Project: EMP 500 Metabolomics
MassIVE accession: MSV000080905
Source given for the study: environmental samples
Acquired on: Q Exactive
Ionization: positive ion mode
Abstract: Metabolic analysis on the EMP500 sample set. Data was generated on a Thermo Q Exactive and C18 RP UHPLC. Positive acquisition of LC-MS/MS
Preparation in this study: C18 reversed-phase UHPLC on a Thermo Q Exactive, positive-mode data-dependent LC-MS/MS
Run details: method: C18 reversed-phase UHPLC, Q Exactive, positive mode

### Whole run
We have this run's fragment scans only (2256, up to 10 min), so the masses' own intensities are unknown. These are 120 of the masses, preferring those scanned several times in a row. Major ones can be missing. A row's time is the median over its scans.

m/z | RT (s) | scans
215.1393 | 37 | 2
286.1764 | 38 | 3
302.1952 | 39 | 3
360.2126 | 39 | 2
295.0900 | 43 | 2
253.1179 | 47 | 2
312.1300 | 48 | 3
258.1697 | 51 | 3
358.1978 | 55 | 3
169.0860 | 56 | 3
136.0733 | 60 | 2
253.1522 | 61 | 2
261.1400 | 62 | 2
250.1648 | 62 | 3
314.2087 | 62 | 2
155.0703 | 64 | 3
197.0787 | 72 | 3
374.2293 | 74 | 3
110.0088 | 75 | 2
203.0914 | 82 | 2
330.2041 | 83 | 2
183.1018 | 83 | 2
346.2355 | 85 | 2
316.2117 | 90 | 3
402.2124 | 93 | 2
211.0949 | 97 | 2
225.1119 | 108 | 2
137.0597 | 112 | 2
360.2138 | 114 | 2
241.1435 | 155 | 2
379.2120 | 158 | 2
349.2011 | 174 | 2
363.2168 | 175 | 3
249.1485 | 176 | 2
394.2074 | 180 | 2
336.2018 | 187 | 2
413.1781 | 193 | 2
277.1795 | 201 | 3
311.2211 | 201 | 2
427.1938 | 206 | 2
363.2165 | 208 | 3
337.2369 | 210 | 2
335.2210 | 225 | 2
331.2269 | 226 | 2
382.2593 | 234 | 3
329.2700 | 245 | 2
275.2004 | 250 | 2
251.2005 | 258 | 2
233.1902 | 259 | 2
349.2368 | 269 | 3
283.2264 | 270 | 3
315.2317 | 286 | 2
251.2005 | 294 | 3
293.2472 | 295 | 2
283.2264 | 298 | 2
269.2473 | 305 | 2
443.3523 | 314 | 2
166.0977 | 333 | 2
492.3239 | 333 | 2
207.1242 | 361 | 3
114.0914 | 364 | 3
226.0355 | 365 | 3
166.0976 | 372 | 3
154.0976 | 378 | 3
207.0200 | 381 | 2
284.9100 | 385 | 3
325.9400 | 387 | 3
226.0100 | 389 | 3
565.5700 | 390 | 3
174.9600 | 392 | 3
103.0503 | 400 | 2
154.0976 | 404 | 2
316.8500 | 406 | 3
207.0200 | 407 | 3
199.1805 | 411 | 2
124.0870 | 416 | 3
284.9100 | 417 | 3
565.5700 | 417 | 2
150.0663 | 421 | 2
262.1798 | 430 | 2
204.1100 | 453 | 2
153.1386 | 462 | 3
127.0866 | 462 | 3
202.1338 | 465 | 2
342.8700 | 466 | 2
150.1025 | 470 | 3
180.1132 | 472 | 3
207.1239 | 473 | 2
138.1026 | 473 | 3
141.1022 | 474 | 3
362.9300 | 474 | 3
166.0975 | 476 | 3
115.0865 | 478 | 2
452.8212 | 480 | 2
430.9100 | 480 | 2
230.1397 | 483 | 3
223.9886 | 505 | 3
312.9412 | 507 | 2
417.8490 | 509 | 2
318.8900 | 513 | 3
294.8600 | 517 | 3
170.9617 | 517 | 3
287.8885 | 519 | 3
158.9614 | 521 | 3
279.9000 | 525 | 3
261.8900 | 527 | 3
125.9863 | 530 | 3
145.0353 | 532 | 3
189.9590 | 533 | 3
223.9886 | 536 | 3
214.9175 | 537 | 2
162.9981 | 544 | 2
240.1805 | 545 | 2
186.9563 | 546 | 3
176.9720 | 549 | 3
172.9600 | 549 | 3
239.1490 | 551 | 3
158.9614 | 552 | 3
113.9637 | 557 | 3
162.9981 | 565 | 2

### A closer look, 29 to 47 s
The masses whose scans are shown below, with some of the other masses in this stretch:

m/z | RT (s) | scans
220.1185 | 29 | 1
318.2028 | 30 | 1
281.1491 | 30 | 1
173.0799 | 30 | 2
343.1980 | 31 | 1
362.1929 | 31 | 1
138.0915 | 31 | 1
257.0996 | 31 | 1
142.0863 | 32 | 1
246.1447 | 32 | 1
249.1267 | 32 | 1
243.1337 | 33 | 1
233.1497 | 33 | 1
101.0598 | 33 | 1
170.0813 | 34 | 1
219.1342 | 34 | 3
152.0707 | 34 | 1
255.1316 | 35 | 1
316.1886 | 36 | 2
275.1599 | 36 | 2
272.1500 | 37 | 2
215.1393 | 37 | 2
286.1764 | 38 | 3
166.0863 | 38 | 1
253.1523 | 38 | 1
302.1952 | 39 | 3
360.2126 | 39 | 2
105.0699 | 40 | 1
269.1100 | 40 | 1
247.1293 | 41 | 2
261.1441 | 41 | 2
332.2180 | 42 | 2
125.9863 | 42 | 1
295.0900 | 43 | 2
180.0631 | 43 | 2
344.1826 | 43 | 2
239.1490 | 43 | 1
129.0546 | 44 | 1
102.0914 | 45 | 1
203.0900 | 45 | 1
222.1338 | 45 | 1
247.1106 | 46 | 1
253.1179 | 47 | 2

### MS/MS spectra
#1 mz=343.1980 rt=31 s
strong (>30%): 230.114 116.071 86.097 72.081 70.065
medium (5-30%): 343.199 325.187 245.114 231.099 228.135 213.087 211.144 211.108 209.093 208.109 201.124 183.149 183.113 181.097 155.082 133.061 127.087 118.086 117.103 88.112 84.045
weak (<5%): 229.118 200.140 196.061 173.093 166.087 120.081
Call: C15H27N4O5+; most likely C15H26N4O5 as [M+H]+. No structure assigned.
Fragment ions: 70.065 C4H8N+ | 72.081 C4H10N+ | 84.045 C4H6NO+ | 86.097 C5H12N+ | 88.112 C5H14N+ | 116.071 C5H10NO2+ | 117.103 C5H13N2O+ | 118.086 C5H12NO2+ | 120.081 C8H10N+ | 127.087 C6H11N2O+ | 133.061 C4H9N2O3+ | 155.082 C7H11N2O2+ | 166.087 C9H12NO2+ | 173.093 C7H13N2O3+ | 181.097 C9H13N2O2+ | 183.113 C9H15N2O2+ | 183.149 C10H19N2O+ | 196.061 C9H10NO4+ | 200.140 C9H18N3O2+ | 201.124 C9H17N2O3+ | 208.109 C10H14N3O2+ | 209.093 C10H13N2O3+ | 211.108 C10H15N2O3+ | 211.144 C11H19N2O2+ | 213.087 C9H13N2O4+ | 228.135 C10H18N3O3+ | 229.118 C10H17N2O4+ | 230.114 C9H16N3O4+ | 231.099 C9H15N2O5+ | 245.114 C10H17N2O5+ (loss of C5H10N2) | 325.187 C15H25N4O4+ (loss of H2O) | 343.199 C15H27N4O5+ (precursor)

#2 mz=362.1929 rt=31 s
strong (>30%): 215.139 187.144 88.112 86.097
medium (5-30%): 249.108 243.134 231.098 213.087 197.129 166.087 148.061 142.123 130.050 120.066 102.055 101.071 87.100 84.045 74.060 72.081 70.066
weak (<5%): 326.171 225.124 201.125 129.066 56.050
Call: C15H28N3O7+; most likely C15H27N3O7 as [M+H]+. No structure assigned. Class: Polypeptides.
Fragment ions: 56.050 C3H6N+ | 70.066 C4H8N+ | 72.081 C4H10N+ | 74.060 C3H8NO+ | 84.045 C4H6NO+ | 86.097 C5H12N+ | 88.112 C5H14N+ | 101.071 C4H9N2O+ | 102.055 C4H8NO2+ | 120.066 C4H10NO3+ | 129.066 C5H9N2O2+ | 130.050 C5H8NO3+ | 142.123 C8H16NO+ | 148.061 C5H10NO4+ | 166.087 C9H12NO2+ | 187.144 C9H19N2O2+ | 197.129 C10H17N2O2+ | 201.125 C9H17N2O3+ | 213.087 C9H13N2O4+ | 215.139 C10H19N2O3+ | 225.124 C11H17N2O3+ | 231.098 C9H15N2O5+ | 243.134 C11H19N2O4+ | 249.108 C9H17N2O6+ | 326.171 C15H24N3O5+ (loss of 2 H2O)
Chance of each structure for C15H27N3O7 [M+H]+: Leu-Thr-Glu, CC(C)CC(N)C(=O)NC(C(=O)NC(CCC(=O)O)C(=O)O)C(C)O, p=0.12 | Ile-Thr-Glu, CCC(C)C(N)C(=O)NC(C(=O)NC(CCC(=O)O)C(=O)O)C(C)O, p=0.09 | not listed, p=0.79

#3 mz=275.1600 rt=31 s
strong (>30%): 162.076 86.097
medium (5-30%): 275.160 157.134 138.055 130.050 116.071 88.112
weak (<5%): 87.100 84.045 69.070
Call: Level 3: related to the [M+H]+ ion of Leu-Glu, CC(C)CC(N)C(=O)NC(CCC(=O)O)C(=O)O, with +CH2 (+14.0157 Da). Formula C12H22N2O5, [M+H]+. Suggests one more CH2 (methylated form or homolog). The link is tentative.
Fragment ions: 69.070 C5H9+ | 84.045 C4H6NO+ | 86.097 C5H12N+ | 116.071 C5H10NO2+ | 130.050 C5H8NO3+ | 157.134 C8H17N2O+ | 162.076 C6H12NO4+ | 275.160 C12H23N2O5+ (precursor)

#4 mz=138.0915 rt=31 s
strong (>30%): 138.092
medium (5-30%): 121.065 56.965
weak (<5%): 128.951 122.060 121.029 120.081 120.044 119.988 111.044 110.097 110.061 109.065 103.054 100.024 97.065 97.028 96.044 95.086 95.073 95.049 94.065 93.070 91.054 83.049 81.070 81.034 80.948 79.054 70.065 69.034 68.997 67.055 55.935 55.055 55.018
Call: The ion is C8H12NO+.
Fragment ions: 55.018 C3H3O+ (loss of C5H9N) | 55.055 C4H7+ (loss of C4H5NO) | 67.055 C5H7+ (loss of C3H5NO) | 69.034 C4H5O+ (loss of C4H7N) | 70.065 C4H8N+ (loss of C4H4O) | 79.054 C6H7+ (loss of C2H5NO) | 81.034 C5H5O+ (loss of C3H7N) | 81.070 C6H9+ (loss of C2H3NO) | 83.049 C5H7O+ (loss of C3H5N) | 91.054 C7H7+ (loss of CH5NO) | 93.070 C7H9+ (loss of CH3NO) | 94.065 C6H8N+ (loss of C2H4O) | 95.049 C6H7O+ (loss of C2H5N) | 95.086 C7H11+ (loss of HNCO) | 96.044 C5H6NO+ (loss of C3H6) | 97.065 C6H9O+ (loss of C2H3N) | 103.054 C8H7+ (loss of H2O + NH3) | 109.065 C7H9O+ (loss of CH3N) | 110.061 C6H8NO+ (loss of C2H4) | 110.097 C7H12N+ (loss of CO) | 120.081 C8H10N+ (loss of H2O) | 121.065 C8H9O+ (loss of NH3) | 122.060 C7H8NO+ (loss of CH4) | 138.092 C8H12NO+ (precursor)

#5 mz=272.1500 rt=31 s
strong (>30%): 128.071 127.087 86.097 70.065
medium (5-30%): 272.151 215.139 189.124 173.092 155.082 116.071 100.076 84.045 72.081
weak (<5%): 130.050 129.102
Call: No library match. No formula scored well. Low-mass fragments fit 116.071 C5H10NO2+, 86.097 C5H12N+, 84.045 C4H6NO+, 72.081 C4H10N+, 70.065 C4H8N+. Commonly read as 86.097 (leucine or isoleucine immonium), 70.065 (proline immonium), though other structures fit.

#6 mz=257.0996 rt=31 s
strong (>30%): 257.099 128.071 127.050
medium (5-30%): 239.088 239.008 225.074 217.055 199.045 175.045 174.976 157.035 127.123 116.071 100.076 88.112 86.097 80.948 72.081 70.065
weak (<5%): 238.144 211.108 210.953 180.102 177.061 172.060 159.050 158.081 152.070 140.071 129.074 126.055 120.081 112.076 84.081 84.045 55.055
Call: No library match. No formula scored well. Losses from the precursor: H2O to 239.088, CH4O to 225.074. Low-mass fragments fit 127.050 C5H7N2O2+, 120.081 C8H10N+, 116.071 C5H10NO2+, 86.097 C5H12N+, 84.081 C5H10N+, 84.045 C4H6NO+, 72.081 C4H10N+, 70.065 C4H8N+, 55.055 C4H7+. Commonly read as 86.097 (leucine or isoleucine immonium), 70.065 (proline immonium), though other structures fit.

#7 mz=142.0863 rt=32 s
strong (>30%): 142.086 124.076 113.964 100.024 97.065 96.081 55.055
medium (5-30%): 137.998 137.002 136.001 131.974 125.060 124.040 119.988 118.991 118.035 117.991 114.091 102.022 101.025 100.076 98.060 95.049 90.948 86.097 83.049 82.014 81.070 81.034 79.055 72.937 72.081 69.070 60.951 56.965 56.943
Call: The ion is C7H12NO2+.
Fragment ions: 55.055 C4H7+ (loss of C3H5NO2) | 69.070 C5H9+ (loss of C2H3NO2) | 72.081 C4H10N+ (loss of C3H2O2) | 79.055 C6H7+ (loss of CH5NO2) | 81.034 C5H5O+ (loss of C2H7NO) | 81.070 C6H9+ (loss of CH3NO2) | 83.049 C5H7O+ (loss of C2H5NO) | 86.097 C5H12N+ (loss of C2O2) | 95.049 C6H7O+ (loss of CH5NO) | 96.081 C6H10N+ (loss of CH2O2) | 97.065 C6H9O+ (loss of CH3NO) | 98.060 C5H8NO+ (loss of C2H4O) | 100.076 C5H10NO+ (loss of C2H2O) | 114.091 C6H12NO+ (loss of CO) | 124.076 C7H10NO+ (loss of H2O) | 125.060 C7H9O2+ (loss of NH3) | 142.086 C7H12NO2+ (precursor)

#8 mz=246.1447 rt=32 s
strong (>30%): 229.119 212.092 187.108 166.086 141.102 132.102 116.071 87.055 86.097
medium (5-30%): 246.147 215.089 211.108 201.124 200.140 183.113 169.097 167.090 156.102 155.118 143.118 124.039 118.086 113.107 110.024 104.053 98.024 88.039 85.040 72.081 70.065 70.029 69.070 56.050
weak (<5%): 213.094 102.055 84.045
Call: C10H20N3O4+; most likely C10H19N3O4 as [M+H]+. No structure assigned. Class: Carboxylic acids and derivatives.
Fragment ions: 56.050 C3H6N+ | 69.070 C5H9+ | 70.029 C3H4NO+ | 70.065 C4H8N+ | 72.081 C4H10N+ | 84.045 C4H6NO+ | 85.040 C3H5N2O+ | 86.097 C5H12N+ | 87.055 C3H7N2O+ | 88.039 C3H6NO2+ | 98.024 C4H4NO2+ | 102.055 C4H8NO2+ | 110.024 C5H4NO2+ | 113.107 C6H13N2+ | 116.071 C5H10NO2+ | 118.086 C5H12NO2+ | 124.039 C6H6NO2+ | 132.102 C6H14NO2+ | 141.102 C7H13N2O+ | 143.118 C7H15N2O+ | 155.118 C8H15N2O+ (loss of C2H5NO3) | 156.102 C8H14NO2+ (loss of C2H6N2O2) | 166.086 C9H12NO2+ | 169.097 C8H13N2O2+ (loss of C2H7NO2) | 183.113 C9H15N2O2+ (loss of CH5NO2) | 187.108 C8H15N2O3+ (loss of C2H5NO) | 200.140 C9H18N3O2+ (loss of CH2O2) | 201.124 C9H17N2O3+ (loss of CH3NO) | 211.108 C10H15N2O3+ (loss of H2O + NH3) | 229.119 C10H17N2O4+ (loss of NH3) | 246.147 C10H20N3O4+ (precursor)
Chance of each structure for C10H19N3O4 [M+H]+: Asparaginyl-Isoleucine, CCC(C)C(NC(=O)C(N)CC(N)=O)C(=O)O, p=0.18 | Asn-Leu, CC(C)CC(NC(=O)C(N)CC(N)=O)C(=O)O, p=0.04 | not listed, p=0.78

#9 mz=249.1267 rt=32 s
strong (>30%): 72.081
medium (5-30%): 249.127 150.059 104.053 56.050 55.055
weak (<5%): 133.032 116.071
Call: [M+H]+ of C10H20N2O3S; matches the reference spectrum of C(=O)(O)C(CCSC)NC(=O)C(N)C(C)C. Belongs to Organic acids and derivatives / Carboxylic acids and derivatives.
Fragment ions: 55.055 C4H7+ | 56.050 C3H6N+ | 72.081 C4H10N+ valine immonium | 104.053 C4H10NS+ | 133.032 C5H9O2S+ | 150.059 C5H12NO2S+ (loss of C5H9NO) | 249.127 C10H21N2O3S+ (precursor)

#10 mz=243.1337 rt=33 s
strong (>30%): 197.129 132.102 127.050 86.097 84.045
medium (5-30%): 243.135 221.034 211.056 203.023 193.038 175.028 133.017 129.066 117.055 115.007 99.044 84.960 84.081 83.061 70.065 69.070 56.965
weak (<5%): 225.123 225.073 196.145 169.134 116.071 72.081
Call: The ion is C11H19N2O4+. Class: Carboxylic acids and derivatives.
Fragment ions: 69.070 C5H9+ | 70.065 C4H8N+ | 72.081 C4H10N+ | 83.061 C4H7N2+ | 84.045 C4H6NO+ | 84.081 C5H10N+ | 86.097 C5H12N+ | 99.044 C5H7O2+ | 116.071 C5H10NO2+ | 117.055 C5H9O3+ | 127.050 C5H7N2O2+ | 129.066 C5H9N2O2+ | 132.102 C6H14NO2+ | 169.134 C9H17N2O+ (loss of C2H2O3) | 197.129 C10H17N2O2+ (loss of CH2O2) | 225.123 C11H17N2O3+ (loss of H2O) | 243.135 C11H19N2O4+ (precursor)

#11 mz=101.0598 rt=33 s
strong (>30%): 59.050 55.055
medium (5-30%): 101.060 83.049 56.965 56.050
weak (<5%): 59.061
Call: C5H9O2+; most likely C5H8O2 as [M+H]+. No structure assigned.
Fragment ions: 55.055 C4H7+ (loss of CH2O2) | 59.050 C3H7O+ (loss of C2H2O) | 83.049 C5H7O+ (loss of H2O) | 101.060 C5H9O2+ (precursor)
Chance of each structure for C5H8O2 [M+H]+: 5-valerolactone, O=C1CCCCO1, p=0.48 | 4-pentenoic acid, C=CCCC(=O)O, p=0.05 | Gamma-Valerolactone, CC1CCC(=O)O1, p=0.05 | Glutaraldehyde, O=CCCCC=O, p=0.03 | not listed, p=0.39

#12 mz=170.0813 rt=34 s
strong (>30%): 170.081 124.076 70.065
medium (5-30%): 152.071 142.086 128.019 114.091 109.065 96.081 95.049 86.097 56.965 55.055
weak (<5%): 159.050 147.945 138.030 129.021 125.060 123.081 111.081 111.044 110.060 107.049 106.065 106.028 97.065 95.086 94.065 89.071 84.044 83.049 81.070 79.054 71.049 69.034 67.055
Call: The ion is C8H12NO3+.
Fragment ions: 55.055 C4H7+ | 67.055 C5H7+ | 69.034 C4H5O+ | 70.065 C4H8N+ | 71.049 C4H7O+ (loss of C4H5NO2) | 79.054 C6H7+ (loss of C2H5NO3) | 81.070 C6H9+ (loss of C2H3NO3) | 83.049 C5H7O+ (loss of C3H5NO2) | 84.044 C4H6NO+ (loss of C4H6O2) | 86.097 C5H12N+ (loss of C3O3) | 94.065 C6H8N+ (loss of C2H4O3) | 95.049 C6H7O+ (loss of C2H5NO2) | 95.086 C7H11+ (loss of CHNO3) | 96.081 C6H10N+ (loss of C2H2O3) | 97.065 C6H9O+ (loss of C2H3NO2) | 106.028 C6H4NO+ | 106.065 C7H8N+ (loss of CH2O2 + H2O) | 107.049 C7H7O+ (loss of CH5NO2) | 109.065 C7H9O+ (loss of CH3NO2) | 110.060 C6H8NO+ (loss of C2H4O2) | 111.044 C6H7O2+ (loss of C2H5NO) | 111.081 C7H11O+ (loss of CHNO2) | 114.091 C6H12NO+ (loss of C2O2) | 124.076 C7H10NO+ (loss of CH2O2) | 125.060 C7H9O2+ (loss of CH3NO) | 142.086 C7H12NO2+ (loss of CO) | 152.071 C8H10NO2+ (loss of H2O) | 170.081 C8H12NO3+ (precursor)
Chance of each structure for C8H11NO3 [M+H]+: CC1OC(=O)C2CCCN2C1=O, p=0.12 | not listed, p=0.88

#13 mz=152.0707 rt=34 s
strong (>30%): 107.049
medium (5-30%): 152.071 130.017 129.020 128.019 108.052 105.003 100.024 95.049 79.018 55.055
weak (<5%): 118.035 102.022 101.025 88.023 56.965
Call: The ion is C8H10NO2+.
Fragment ions: 55.055 C4H7+ (loss of C4H3NO2) | 79.018 C5H3O+ (loss of C3H7NO) | 95.049 C6H7O+ (loss of C2H3NO) | 107.049 C7H7O+ (loss of CH3NO) | 152.071 C8H10NO2+ (precursor)

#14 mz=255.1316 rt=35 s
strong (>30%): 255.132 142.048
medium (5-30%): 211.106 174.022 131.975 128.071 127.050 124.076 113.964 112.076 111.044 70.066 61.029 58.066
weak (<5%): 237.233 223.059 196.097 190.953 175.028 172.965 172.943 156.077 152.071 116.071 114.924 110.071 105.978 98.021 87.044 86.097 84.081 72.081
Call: C10H20N2NaO4+; most likely C10H20N2O4 as [M+Na]+. No structure assigned. Class: Carboxylic acids and derivatives.
Fragment ions: 58.066 C3H8N+ | 61.029 C2H5O2+ | 70.066 C4H8N+ | 72.081 C4H10N+ | 84.081 C5H10N+ | 86.097 C5H12N+ | 87.044 C4H7O2+ | 98.021 C2H5NNaO2+ | 111.044 C6H7O2+ | 112.076 C6H10NO+ | 116.071 C5H10NO2+ | 124.076 C7H10NO+ | 127.050 C5H7N2O2+ | 128.071 C6H10NO2+ | 142.048 C4H9NNaO3+ | 152.071 C8H10NO2+ | 196.097 C10H14NO3+ | 211.106 C8H16N2NaO3+ (loss of C2H4O) | 255.132 C10H20N2NaO4+ (precursor)

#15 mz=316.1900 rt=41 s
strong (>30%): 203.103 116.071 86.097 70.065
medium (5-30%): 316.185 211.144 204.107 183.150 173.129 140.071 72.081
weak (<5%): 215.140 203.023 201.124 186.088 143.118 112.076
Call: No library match. No formula scored well. Low-mass fragments fit 116.071 C5H10NO2+, 86.097 C5H12N+, 72.081 C4H10N+, 70.065 C4H8N+. Commonly read as 86.097 (leucine or isoleucine immonium), 70.065 (proline immonium), though other structures fit.

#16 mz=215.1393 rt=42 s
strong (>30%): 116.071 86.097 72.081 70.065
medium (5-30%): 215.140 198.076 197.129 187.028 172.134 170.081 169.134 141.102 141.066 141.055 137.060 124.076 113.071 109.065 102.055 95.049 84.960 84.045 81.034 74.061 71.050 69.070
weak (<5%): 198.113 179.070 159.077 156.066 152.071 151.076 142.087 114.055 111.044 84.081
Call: The ion is C10H19N2O3+.
Fragment ions: 69.070 C5H9+ | 70.065 C4H8N+ | 71.050 C4H7O+ | 72.081 C4H10N+ | 74.061 C3H8NO+ | 81.034 C5H5O+ | 84.045 C4H6NO+ | 84.081 C5H10N+ | 86.097 C5H12N+ | 95.049 C6H7O+ | 102.055 C4H8NO2+ | 109.065 C7H9O+ | 111.044 C6H7O2+ | 113.071 C5H9N2O+ | 114.055 C5H8NO2+ | 116.071 C5H10NO2+ (loss of C5H9NO) | 124.076 C7H10NO+ (loss of C3H9NO2) | 137.060 C8H9O2+ | 141.055 C7H9O3+ (loss of C3H10N2) | 141.066 C6H9N2O2+ (loss of C4H10O) | 141.102 C7H13N2O+ (loss of C3H6O2) | 142.087 C7H12NO2+ (loss of C3H7NO) | 151.076 C9H11O2+ | 152.071 C8H10NO2+ | 156.066 C7H10NO3+ (loss of C3H9N) | 159.077 C6H11N2O3+ (loss of C4H8) | 169.134 C9H17N2O+ (loss of CH2O2) | 170.081 C8H12NO3+ (loss of C2H7N) | 172.134 C9H18NO2+ (loss of HNCO) | 197.129 C10H17N2O2+ (loss of H2O) | 198.113 C10H16NO3+ (loss of NH3) | 215.140 C10H19N2O3+ (precursor)

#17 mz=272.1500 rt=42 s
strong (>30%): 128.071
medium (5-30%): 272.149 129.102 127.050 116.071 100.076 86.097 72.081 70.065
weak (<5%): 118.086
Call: Ion formula probably C13H22NO5+.
Fragment ions: 70.065 C4H8N+ | 72.081 C4H10N+ | 86.097 C5H12N+ | 100.076 C5H10NO+ | 116.071 C5H10NO2+ | 118.086 C5H12NO2+ | 128.071 C6H10NO2+ | 272.149 C13H22NO5+ (precursor)

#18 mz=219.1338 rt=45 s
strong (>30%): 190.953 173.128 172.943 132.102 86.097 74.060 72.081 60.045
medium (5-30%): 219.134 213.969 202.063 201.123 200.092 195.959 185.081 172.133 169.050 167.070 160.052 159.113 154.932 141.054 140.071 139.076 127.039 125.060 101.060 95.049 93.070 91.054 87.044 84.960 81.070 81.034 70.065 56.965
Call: C9H19N2O4+; most likely C9H18N2O4 as [M+H]+. No structure assigned. Class: Carboxylic acids and derivatives.
Fragment ions: 60.045 C2H6NO+ | 70.065 C4H8N+ | 72.081 C4H10N+ | 74.060 C3H8NO+ | 81.034 C5H5O+ | 81.070 C6H9+ | 86.097 C5H12N+ | 87.044 C4H7O2+ | 91.054 C7H7+ | 93.070 C7H9+ | 95.049 C6H7O+ | 101.060 C5H9O2+ | 125.060 C7H9O2+ | 127.039 C6H7O3+ | 132.102 C6H14NO2+ (loss of C3H5NO2) | 139.076 C8H11O2+ | 140.071 C7H10NO2+ | 141.054 C7H9O3+ | 159.113 C7H15N2O2+ (loss of C2H4O2) | 173.128 C8H17N2O2+ (loss of CH2O2) | 201.123 C9H17N2O3+ (loss of H2O) | 219.134 C9H19N2O4+ (precursor)
Chance of each structure for C9H18N2O4 [M+H]+: Serylleucine, CC(C)CC(NC(=O)C(N)CO)C(=O)O, p=0.43 | Ser-Ile, CCC(C)C(NC(=O)C(N)CO)C(=O)O, p=0.19 | not listed, p=0.38

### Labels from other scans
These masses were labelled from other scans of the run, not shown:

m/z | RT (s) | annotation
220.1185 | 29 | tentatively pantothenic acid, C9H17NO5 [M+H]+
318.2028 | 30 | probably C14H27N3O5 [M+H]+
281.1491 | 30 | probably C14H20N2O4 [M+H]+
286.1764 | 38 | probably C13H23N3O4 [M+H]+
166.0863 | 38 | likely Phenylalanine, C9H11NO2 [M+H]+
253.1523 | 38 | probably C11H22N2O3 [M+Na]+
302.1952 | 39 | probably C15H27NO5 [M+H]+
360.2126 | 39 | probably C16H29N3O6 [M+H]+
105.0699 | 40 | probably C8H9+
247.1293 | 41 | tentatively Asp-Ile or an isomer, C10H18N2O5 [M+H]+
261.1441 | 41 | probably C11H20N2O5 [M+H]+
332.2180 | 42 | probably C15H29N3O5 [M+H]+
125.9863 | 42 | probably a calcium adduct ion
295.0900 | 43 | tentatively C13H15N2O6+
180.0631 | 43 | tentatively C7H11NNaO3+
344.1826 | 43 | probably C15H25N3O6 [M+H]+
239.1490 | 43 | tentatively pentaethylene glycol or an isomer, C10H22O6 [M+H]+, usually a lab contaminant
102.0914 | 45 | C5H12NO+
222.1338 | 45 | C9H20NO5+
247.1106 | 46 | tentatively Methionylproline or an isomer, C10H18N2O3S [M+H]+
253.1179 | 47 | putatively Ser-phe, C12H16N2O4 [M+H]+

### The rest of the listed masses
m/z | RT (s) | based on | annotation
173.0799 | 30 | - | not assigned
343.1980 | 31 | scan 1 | probably C15H26N4O5 [M+H]+
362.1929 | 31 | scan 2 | probably C15H27N3O7 [M+H]+
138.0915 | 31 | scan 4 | C8H12NO+
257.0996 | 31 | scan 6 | not assigned
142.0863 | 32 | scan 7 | C7H12NO2+
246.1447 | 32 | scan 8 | probably C10H19N3O4 [M+H]+
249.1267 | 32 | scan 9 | putatively CSCCC(NC(=O)C(N)C(C)C)C(=O)O, C10H20N2O3S [M+H]+
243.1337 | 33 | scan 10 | C11H19N2O4+
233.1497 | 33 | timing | probably [M+H]+ of the molecule that gives 255.1316 (C10H20N2O4)
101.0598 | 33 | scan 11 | probably C5H8O2 [M+H]+
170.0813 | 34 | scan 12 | C8H12NO3+
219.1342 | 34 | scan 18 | probably C9H18N2O4 [M+H]+
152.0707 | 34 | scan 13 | C8H10NO2+
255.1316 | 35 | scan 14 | probably C10H20N2O4 [M+Na]+
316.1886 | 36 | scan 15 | not assigned
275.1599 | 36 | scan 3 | probably C12H22N2O5 [M+H]+
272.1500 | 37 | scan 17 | tentatively C13H22NO5+
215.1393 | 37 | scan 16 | C10H19N2O3+
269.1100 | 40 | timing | probably [M+Na]+ of the molecule that gives 247.1293 (tentatively Asp-Ile or an isomer)
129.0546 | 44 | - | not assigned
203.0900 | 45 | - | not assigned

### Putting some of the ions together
- At 35 s, 2 masses probably come from one molecule, C10H20N2O4: 255.1316 [M+Na]+ and 233.1497 [M+H]+.
- At 41 s, 2 masses probably come from one molecule, tentatively Asp-Ile or an isomer (C10H18N2O5): 247.1293 [M+H]+ and 269.1100 [M+Na]+.